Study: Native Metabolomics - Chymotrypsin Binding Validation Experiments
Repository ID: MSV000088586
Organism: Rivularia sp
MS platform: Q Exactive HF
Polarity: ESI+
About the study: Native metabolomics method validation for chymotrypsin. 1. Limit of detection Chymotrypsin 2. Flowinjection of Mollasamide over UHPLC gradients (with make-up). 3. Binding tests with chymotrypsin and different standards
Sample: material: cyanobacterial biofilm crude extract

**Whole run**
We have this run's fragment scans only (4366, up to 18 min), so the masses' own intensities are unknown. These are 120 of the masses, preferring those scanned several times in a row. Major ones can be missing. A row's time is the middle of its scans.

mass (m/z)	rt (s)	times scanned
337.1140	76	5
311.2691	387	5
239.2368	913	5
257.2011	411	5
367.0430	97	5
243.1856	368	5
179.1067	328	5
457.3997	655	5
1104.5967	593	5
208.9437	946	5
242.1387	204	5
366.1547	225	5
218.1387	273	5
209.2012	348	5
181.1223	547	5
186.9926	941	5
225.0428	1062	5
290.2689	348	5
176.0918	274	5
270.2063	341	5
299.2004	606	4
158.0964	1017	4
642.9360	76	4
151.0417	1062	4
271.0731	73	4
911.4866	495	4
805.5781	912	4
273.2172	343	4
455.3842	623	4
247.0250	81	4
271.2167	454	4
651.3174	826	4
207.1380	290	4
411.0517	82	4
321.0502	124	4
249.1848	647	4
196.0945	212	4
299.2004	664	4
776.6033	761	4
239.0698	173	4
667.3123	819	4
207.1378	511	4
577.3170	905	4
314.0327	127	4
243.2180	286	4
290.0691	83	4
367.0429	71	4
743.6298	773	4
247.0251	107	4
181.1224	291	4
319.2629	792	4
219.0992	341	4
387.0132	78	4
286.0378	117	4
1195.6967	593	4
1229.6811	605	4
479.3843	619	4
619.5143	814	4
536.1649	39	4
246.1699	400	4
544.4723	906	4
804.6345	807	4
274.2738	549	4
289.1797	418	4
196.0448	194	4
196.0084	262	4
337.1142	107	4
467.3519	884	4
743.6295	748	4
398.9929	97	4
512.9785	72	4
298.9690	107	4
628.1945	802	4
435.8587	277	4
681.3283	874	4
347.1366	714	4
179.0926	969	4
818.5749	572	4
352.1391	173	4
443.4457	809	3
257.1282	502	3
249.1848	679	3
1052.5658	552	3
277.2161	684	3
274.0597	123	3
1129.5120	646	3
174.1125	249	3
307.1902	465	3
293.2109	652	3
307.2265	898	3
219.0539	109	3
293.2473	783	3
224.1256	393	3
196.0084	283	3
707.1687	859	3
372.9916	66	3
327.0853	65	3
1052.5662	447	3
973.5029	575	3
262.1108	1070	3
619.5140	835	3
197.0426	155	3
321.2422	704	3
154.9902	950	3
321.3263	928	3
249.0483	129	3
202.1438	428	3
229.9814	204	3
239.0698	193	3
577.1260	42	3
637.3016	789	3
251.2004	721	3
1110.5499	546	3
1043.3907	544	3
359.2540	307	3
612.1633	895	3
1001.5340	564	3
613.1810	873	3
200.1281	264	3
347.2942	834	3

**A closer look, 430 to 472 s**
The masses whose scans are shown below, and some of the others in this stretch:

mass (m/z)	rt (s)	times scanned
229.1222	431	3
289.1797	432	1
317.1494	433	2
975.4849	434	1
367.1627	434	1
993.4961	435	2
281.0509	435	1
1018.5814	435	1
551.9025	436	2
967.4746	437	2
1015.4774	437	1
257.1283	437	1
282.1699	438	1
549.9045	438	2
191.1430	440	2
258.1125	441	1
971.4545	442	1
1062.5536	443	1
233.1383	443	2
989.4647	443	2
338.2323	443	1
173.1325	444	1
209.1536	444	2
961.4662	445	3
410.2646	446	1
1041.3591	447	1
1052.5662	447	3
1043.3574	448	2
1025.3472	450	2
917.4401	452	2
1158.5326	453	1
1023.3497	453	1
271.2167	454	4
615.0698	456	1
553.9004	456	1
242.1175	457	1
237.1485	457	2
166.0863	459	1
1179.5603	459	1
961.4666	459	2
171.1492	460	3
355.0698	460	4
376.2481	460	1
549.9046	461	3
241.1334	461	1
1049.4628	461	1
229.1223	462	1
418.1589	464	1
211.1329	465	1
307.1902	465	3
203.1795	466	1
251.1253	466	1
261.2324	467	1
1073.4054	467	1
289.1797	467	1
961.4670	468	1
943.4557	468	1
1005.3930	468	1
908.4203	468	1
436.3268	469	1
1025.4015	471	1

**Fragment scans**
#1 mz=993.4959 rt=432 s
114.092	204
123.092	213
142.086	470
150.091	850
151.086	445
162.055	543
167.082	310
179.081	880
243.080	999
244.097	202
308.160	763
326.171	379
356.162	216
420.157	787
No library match. No confident formula. Small ions: 167.082 C8H11N2O2+, 142.086 C7H12NO2+, 123.092 C7H11N2+, 114.092 C6H12NO+.

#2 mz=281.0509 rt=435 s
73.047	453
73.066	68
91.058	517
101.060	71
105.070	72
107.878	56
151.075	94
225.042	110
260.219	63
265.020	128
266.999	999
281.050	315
Reads as siloxane background ion.

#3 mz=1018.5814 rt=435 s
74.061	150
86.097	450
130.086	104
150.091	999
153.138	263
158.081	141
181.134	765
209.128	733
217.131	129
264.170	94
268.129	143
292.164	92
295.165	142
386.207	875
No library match. No confident formula. Small ions: 158.081 C7H12NO3+, 150.091 C9H12NO+, 130.086 C6H12NO2+, 86.097 C5H12N+, 74.061 C3H8NO+.

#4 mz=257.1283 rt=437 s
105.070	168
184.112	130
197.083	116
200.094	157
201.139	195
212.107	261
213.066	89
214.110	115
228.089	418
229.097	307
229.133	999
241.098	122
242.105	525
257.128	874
Ion formula C15H17N2O2+; adduct and structure open. May be an in-source fragment.
Peaks:
- 105.070 = C8H9+ loss of C7H8N2O2
- 184.112 = C13H14N+ loss of C2H3NO2
- 197.083 = C13H11NO+•
- 200.094 = C12H12N2O+•
- 201.139 = C13H17N2+ loss of C2O2
- 212.107 = C14H14NO+ loss of CH3NO
- 213.066 = C12H9N2O2+ loss of C3H8
- 214.110 = C13H14N2O+•
- 229.097 = C13H13N2O2+ loss of C2H4
- 229.133 = C14H17N2O+ loss of CO
- 241.098 = C14H13N2O2+ loss of CH4
- 242.105 = C14H14N2O2+•
- 257.128 = precursor

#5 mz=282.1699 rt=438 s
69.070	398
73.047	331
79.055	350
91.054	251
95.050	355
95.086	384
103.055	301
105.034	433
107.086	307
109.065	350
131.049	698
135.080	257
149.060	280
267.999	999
Ion formula C15H24NO4+; adduct and structure open.
Peaks:
- 69.070 = C5H9+
- 79.055 = C6H7+
- 91.054 = C7H7+ loss of C8H17NO4
- 95.050 = C6H7O+ loss of C9H17NO3
- 95.086 = C7H11+ loss of C8H13NO4
- 103.055 = C8H7+ loss of C7H17NO4
- 105.034 = C7H5O+ loss of C8H19NO3
- 107.086 = C8H11+ loss of C7H13NO4
- 109.065 = C7H9O+ loss of C8H15NO3
- 131.049 = C9H7O+
- 135.080 = C9H11O+ loss of C6H13NO3
- 149.060 = C9H9O2+ loss of C6H15NO2

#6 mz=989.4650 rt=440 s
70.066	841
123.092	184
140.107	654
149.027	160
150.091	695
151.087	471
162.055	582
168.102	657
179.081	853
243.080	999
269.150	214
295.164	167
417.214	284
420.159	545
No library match. No confident formula. Small ions: 151.087 C8H11N2O+, 150.091 C9H12NO+, 140.107 C8H14NO+, 123.092 C7H11N2+, 70.066 C4H8N+.

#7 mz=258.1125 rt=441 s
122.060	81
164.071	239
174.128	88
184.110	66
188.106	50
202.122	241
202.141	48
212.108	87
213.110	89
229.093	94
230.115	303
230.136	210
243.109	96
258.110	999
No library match. No confident formula. Neutral losses: CH2O2 to 212.108. Small ions: 174.128 C12H16N+.

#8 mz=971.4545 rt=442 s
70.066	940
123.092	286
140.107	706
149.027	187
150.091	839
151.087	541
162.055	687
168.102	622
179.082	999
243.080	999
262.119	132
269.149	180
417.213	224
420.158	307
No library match. No confident formula. Small ions: 151.087 C8H11N2O+, 150.091 C9H12NO+, 140.107 C8H14NO+, 123.092 C7H11N2+, 70.066 C4H8N+.

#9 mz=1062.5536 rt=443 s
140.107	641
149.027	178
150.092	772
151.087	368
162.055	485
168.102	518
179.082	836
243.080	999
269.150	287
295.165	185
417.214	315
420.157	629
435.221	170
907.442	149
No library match. No confident formula. Small ions: 151.087 C8H11N2O+, 150.092 C9H12NO+, 140.107 C8H14NO+.

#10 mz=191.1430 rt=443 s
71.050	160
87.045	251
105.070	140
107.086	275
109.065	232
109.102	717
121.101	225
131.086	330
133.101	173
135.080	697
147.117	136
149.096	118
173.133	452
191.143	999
Ion formula C13H19O+; adduct and structure open.
Peaks:
- 71.050 = C4H7O+ loss of C9H12
- 105.070 = C8H9+ loss of C5H10O
- 107.086 = C8H11+ loss of C5H8O
- 109.065 = C7H9O+ loss of C6H10
- 109.102 = C8H13+ loss of C5H6O
- 121.101 = C9H13+ loss of C4H6O
- 131.086 = C10H11+ loss of C3H8O
- 133.101 = C10H13+ loss of C3H6O
- 135.080 = C9H11O+ loss of C4H8
- 147.117 = C11H15+ loss of C2H4O
- 149.096 = C10H13O+ loss of C3H6
- 173.133 = C13H17+ loss of H2O
- 191.143 = precursor

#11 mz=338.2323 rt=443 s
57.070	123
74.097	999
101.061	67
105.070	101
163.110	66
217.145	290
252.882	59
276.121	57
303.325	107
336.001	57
Best ion formula, uncertain: C19H32NO4+.
Peaks:
- 57.070 = C4H9+
- 74.097 = C4H12N+
- 101.061 = C5H9O2+
- 105.070 = C8H9+

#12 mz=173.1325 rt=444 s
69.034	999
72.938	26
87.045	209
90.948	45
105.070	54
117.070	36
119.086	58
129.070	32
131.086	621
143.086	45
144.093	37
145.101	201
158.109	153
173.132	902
Best ion formula, uncertain: C13H17+.

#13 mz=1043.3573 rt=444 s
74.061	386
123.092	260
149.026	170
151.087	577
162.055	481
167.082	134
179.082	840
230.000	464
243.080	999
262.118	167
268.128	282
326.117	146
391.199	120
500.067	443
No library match. No confident formula. Small ions: 167.082 C8H11N2O2+, 151.087 C8H11N2O+, 123.092 C7H11N2+, 74.061 C3H8NO+.

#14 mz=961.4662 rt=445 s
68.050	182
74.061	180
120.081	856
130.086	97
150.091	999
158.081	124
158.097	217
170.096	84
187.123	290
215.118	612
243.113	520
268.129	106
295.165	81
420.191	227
Best ion formula, uncertain: C48H65N8O13+.
Peaks:
- 68.050 = C4H6N+
- 74.061 = C3H8NO+
- 120.081 = C8H10N+
- 130.086 = C6H12NO2+
- 150.091 = C9H12NO+
- 158.081 = C7H12NO3+
- 158.097 = C11H12N+
- 170.096 = C12H12N+
- 187.123 = C12H15N2+
- 215.118 = C13H15N2O+
- 243.113 = C14H15N2O2+
- 268.129 = C12H18N3O4+
- 295.165 = C15H23N2O4+
- 420.191 = C22H24N6O3+•

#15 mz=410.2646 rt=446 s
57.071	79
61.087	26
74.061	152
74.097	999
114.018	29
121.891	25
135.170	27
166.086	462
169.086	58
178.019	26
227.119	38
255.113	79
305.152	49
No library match. Formula candidates: C21H36N3O5+ 0.39. Small ions: 74.097 C4H12N+, 74.061 C3H8NO+.

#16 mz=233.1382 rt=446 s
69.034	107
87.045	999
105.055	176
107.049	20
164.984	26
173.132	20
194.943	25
C11H21O5+; most likely C11H20O5 as [M+H]+. No structure assigned.
Peaks:
- 69.034 = C4H5O+ loss of C7H16O4
- 87.045 = C4H7O2+ loss of C7H14O3
- 105.055 = C4H9O3+ loss of C7H12O2
Chance of each structure for C11H20O5 [M+H]+:
- CC(O)CC(=O)OC(C)CC(=O)OC(C)C (in silico), p=0.10
- not listed, p=0.90

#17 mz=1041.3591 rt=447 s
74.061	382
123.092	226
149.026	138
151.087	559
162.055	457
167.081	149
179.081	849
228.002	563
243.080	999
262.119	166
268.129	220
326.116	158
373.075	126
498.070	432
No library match. No confident formula. Small ions: 151.087 C8H11N2O+, 123.092 C7H11N2+, 74.061 C3H8NO+.

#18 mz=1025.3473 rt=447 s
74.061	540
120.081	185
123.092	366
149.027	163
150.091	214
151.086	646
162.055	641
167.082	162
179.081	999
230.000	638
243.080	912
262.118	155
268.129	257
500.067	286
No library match. No confident formula. Small ions: 167.082 C8H11N2O2+, 150.091 C9H12NO+, 123.092 C7H11N2+, 120.081 C8H10N+, 74.061 C3H8NO+.

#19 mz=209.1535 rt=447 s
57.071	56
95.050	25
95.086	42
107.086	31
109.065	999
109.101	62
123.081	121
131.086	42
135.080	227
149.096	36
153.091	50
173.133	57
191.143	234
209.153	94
C13H21O2+; most likely C13H20O2 as [M+H]+. No structure assigned.
Peaks:
- 57.071 = C4H9+ loss of C9H12O2
- 95.086 = C7H11+ loss of C6H10O2
- 109.065 = C7H9O+ loss of C6H12O
- 109.101 = C8H13+ loss of C5H8O2
- 123.081 = C8H11O+ loss of C5H10O
- 131.086 = C10H11+
- 135.080 = C9H11O+ loss of C4H10O
- 153.091 = C9H13O2+ loss of C4H8
- 173.133 = C13H17+ loss of 2 H2O
- 191.143 = C13H19O+ loss of H2O
- 209.153 = precursor

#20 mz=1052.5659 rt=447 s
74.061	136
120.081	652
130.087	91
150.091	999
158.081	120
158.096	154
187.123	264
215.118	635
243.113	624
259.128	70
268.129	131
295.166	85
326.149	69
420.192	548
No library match. No confident formula. Small ions: 158.096 C11H12N+, 158.081 C7H12NO3+, 150.091 C9H12NO+, 130.087 C6H12NO2+, 120.081 C8H10N+, 74.061 C3H8NO+.

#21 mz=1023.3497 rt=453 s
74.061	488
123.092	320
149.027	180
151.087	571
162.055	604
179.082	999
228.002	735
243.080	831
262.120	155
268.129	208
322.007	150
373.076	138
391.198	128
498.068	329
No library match. No confident formula. Small ions: 151.087 C8H11N2O+, 123.092 C7H11N2+, 74.061 C3H8NO+.

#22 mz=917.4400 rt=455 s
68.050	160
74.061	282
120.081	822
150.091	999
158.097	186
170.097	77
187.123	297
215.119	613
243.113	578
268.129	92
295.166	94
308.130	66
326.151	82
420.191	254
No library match. No confident formula. Small ions: 170.097 C12H12N+, 158.097 C11H12N+, 150.091 C9H12NO+, 120.081 C8H10N+, 74.061 C3H8NO+.

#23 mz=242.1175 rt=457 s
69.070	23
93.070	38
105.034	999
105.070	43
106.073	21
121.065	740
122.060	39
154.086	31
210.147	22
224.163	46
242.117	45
Ion formula C15H16NO2+; adduct and structure open.
Peaks:
- 105.034 = C7H5O+ loss of C8H11NO
- 105.070 = C8H9+ loss of C7H7NO2
- 121.065 = C8H9O+ loss of C7H7NO
- 242.117 = precursor

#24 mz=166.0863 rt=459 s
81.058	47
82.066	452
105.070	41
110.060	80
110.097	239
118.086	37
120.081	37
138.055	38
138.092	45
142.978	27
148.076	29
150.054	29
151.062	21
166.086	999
Ion formula C9H12NO2+; adduct and structure open.
Peaks:
- 82.066 = C5H8N+ loss of C4H4O2
- 105.070 = C8H9+ loss of CH3NO2
- 110.060 = C6H8NO+ loss of C3H4O
- 110.097 = C7H12N+ loss of C2O2
- 120.081 = C8H10N+ loss of CH2O2
- 138.055 = C7H8NO2+ loss of C2H4
- 138.092 = C8H12NO+ loss of CO
- 148.076 = C9H10NO+ loss of H2O
- 150.054 = C8H8NO2+ loss of CH4
- 166.086 = precursor

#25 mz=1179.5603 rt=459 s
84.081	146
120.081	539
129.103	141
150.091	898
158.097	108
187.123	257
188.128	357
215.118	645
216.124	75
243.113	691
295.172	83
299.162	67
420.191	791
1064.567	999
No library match. No confident formula. Small ions: 158.097 C11H12N+, 150.091 C9H12NO+, 129.103 C6H13N2O+, 120.081 C8H10N+, 84.081 C5H10N+.

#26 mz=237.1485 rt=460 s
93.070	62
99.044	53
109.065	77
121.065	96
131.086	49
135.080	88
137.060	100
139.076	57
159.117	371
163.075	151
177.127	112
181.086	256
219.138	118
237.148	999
C14H21O3+; most likely C14H20O3 as [M+H]+. No structure assigned.
Peaks:
- 93.070 = C7H9+ loss of C7H12O3
- 99.044 = C5H7O2+ loss of C9H14O
- 109.065 = C7H9O+ loss of C7H12O2
- 121.065 = C8H9O+ loss of C6H12O2
- 131.086 = C10H11+ loss of C4H10O3
- 135.080 = C9H11O+ loss of C5H10O2
- 137.060 = C8H9O2+ loss of C6H12O
- 139.076 = C8H11O2+ loss of C6H10O
- 159.117 = C12H15+ loss of C2H6O3
- 163.075 = C10H11O2+ loss of C4H10O
- 177.127 = C12H17O+ loss of C2H4O2
- 181.086 = C10H13O3+ loss of C4H8
- 219.138 = C14H19O2+ loss of H2O
- 237.148 = precursor

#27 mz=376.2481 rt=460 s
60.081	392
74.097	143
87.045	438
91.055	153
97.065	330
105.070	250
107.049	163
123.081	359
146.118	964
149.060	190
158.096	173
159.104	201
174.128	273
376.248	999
C22H34NO4+; most likely C22H34NO4 as [M]+. No structure assigned.
Peaks:
- 60.081 = C3H10N+
- 74.097 = C4H12N+
- 87.045 = C4H7O2+
- 91.055 = C7H7+
- 97.065 = C6H9O+
- 105.070 = C8H9+
- 107.049 = C7H7O+
- 123.081 = C8H11O+
- 146.118 = C7H16NO2+
- 149.060 = C9H9O2+
- 158.096 = C11H12N+
- 159.104 = C11H13N+•
- 174.128 = C12H16N+
- 376.248 = precursor

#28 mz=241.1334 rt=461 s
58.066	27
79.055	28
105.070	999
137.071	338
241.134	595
[M+H]+ of C15H16N2O; probably Benmoxin, CC(NNC(=O)c1ccccc1)c1ccccc1 or a near isomer.
Peaks:
- 105.070 = C8H9+ loss of C7H8N2O
- 137.071 = C7H9N2O+ loss of C8H8
- 241.134 = precursor
Chance of each structure for C15H16N2O [M+H]+:
- Benmoxin, CC(NNC(=O)c1ccccc1)c1ccccc1, p=0.32
- not listed, p=0.68

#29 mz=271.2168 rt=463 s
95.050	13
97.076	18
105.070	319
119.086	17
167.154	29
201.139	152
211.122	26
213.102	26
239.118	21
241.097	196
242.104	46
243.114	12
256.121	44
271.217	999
Ion formula C18H27N2+; adduct and structure open. This scan alone may not settle the call.
Peaks:
- 97.076 = C5H9N2+ loss of C13H18
- 105.070 = C8H9+ loss of C10H18N2
- 119.086 = C9H11+ loss of C9H16N2
- 167.154 = C10H19N2+ loss of C8H8
- 201.139 = C13H17N2+ loss of C5H10
- 271.217 = precursor

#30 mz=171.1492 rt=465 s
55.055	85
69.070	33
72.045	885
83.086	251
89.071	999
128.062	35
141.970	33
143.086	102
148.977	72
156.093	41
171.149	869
C9H19N2O+; most likely C9H18N2O as [M+H]+. No structure assigned.
Peaks:
- 55.055 = C4H7+ loss of C5H12N2O
- 72.045 = C3H6NO+ loss of C6H13N
- 83.086 = C6H11+ loss of C3H8N2O
- 89.071 = C3H9N2O+ loss of C6H10
- 171.149 = precursor
Chance of each structure for C9H18N2O [M+H]+:
- 3-Cyclohexyl-1,1-dimethylurea, CN(C)C(=O)NC1CCCCC1, p=0.24
- not listed, p=0.76

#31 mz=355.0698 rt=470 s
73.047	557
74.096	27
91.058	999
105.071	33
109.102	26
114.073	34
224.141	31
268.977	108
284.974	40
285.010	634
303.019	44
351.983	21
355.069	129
Reads as siloxane background ion.

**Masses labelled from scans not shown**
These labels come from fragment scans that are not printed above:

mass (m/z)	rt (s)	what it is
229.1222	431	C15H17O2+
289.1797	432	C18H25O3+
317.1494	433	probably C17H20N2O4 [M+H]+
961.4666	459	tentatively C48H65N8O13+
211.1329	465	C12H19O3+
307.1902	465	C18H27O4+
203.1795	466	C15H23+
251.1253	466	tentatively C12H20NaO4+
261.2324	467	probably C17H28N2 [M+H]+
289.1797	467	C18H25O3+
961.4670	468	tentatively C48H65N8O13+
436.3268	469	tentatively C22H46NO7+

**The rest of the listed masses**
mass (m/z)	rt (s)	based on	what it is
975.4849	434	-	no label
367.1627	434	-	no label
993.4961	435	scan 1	no label
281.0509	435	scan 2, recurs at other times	probably a siloxane background ion (perhaps background, or a peak's tail)
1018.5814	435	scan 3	no label
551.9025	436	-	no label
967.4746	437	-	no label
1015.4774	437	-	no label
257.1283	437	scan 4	C15H17N2O2+
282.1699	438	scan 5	C15H24NO4+
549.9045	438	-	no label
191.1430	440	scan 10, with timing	probably [M+H-H2O]+ of the molecule that gives 209.1536 (C13H20O2)
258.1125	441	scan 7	no label
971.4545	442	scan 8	no label
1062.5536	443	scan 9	no label
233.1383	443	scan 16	probably C11H20O5 [M+H]+
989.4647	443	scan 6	no label
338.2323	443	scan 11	tentatively C19H32NO4+
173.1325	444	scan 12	tentatively C13H17+
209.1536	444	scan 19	probably C13H20O2 [M+H]+
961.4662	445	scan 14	tentatively C48H65N8O13+
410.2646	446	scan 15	no label
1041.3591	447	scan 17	no label
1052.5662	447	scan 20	no label
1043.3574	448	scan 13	no label
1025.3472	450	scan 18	no label
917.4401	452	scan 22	no label
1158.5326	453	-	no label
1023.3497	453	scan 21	no label
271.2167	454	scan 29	probably C18H27N2+
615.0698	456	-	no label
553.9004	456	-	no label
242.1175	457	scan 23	C15H16NO2+
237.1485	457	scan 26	probably C14H20O3 [M+H]+
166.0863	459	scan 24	C9H12NO2+
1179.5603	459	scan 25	no label
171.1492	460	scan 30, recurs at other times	probably C9H18N2O [M+H]+ (perhaps background, or a peak's tail)
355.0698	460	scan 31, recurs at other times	probably a siloxane background ion (perhaps background, or a peak's tail)
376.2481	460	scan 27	probably C22H34NO4 [M]+
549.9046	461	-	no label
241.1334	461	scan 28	likely Benmoxin or an isomer, C15H16N2O [M+H]+
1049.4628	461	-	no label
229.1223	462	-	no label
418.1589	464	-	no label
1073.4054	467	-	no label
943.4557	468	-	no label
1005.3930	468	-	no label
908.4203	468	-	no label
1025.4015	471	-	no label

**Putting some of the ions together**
- At 444 s, 2 masses probably come from one molecule, C13H20O2: 209.1536 [M+H]+ and 191.1430 [M+H-H2O]+.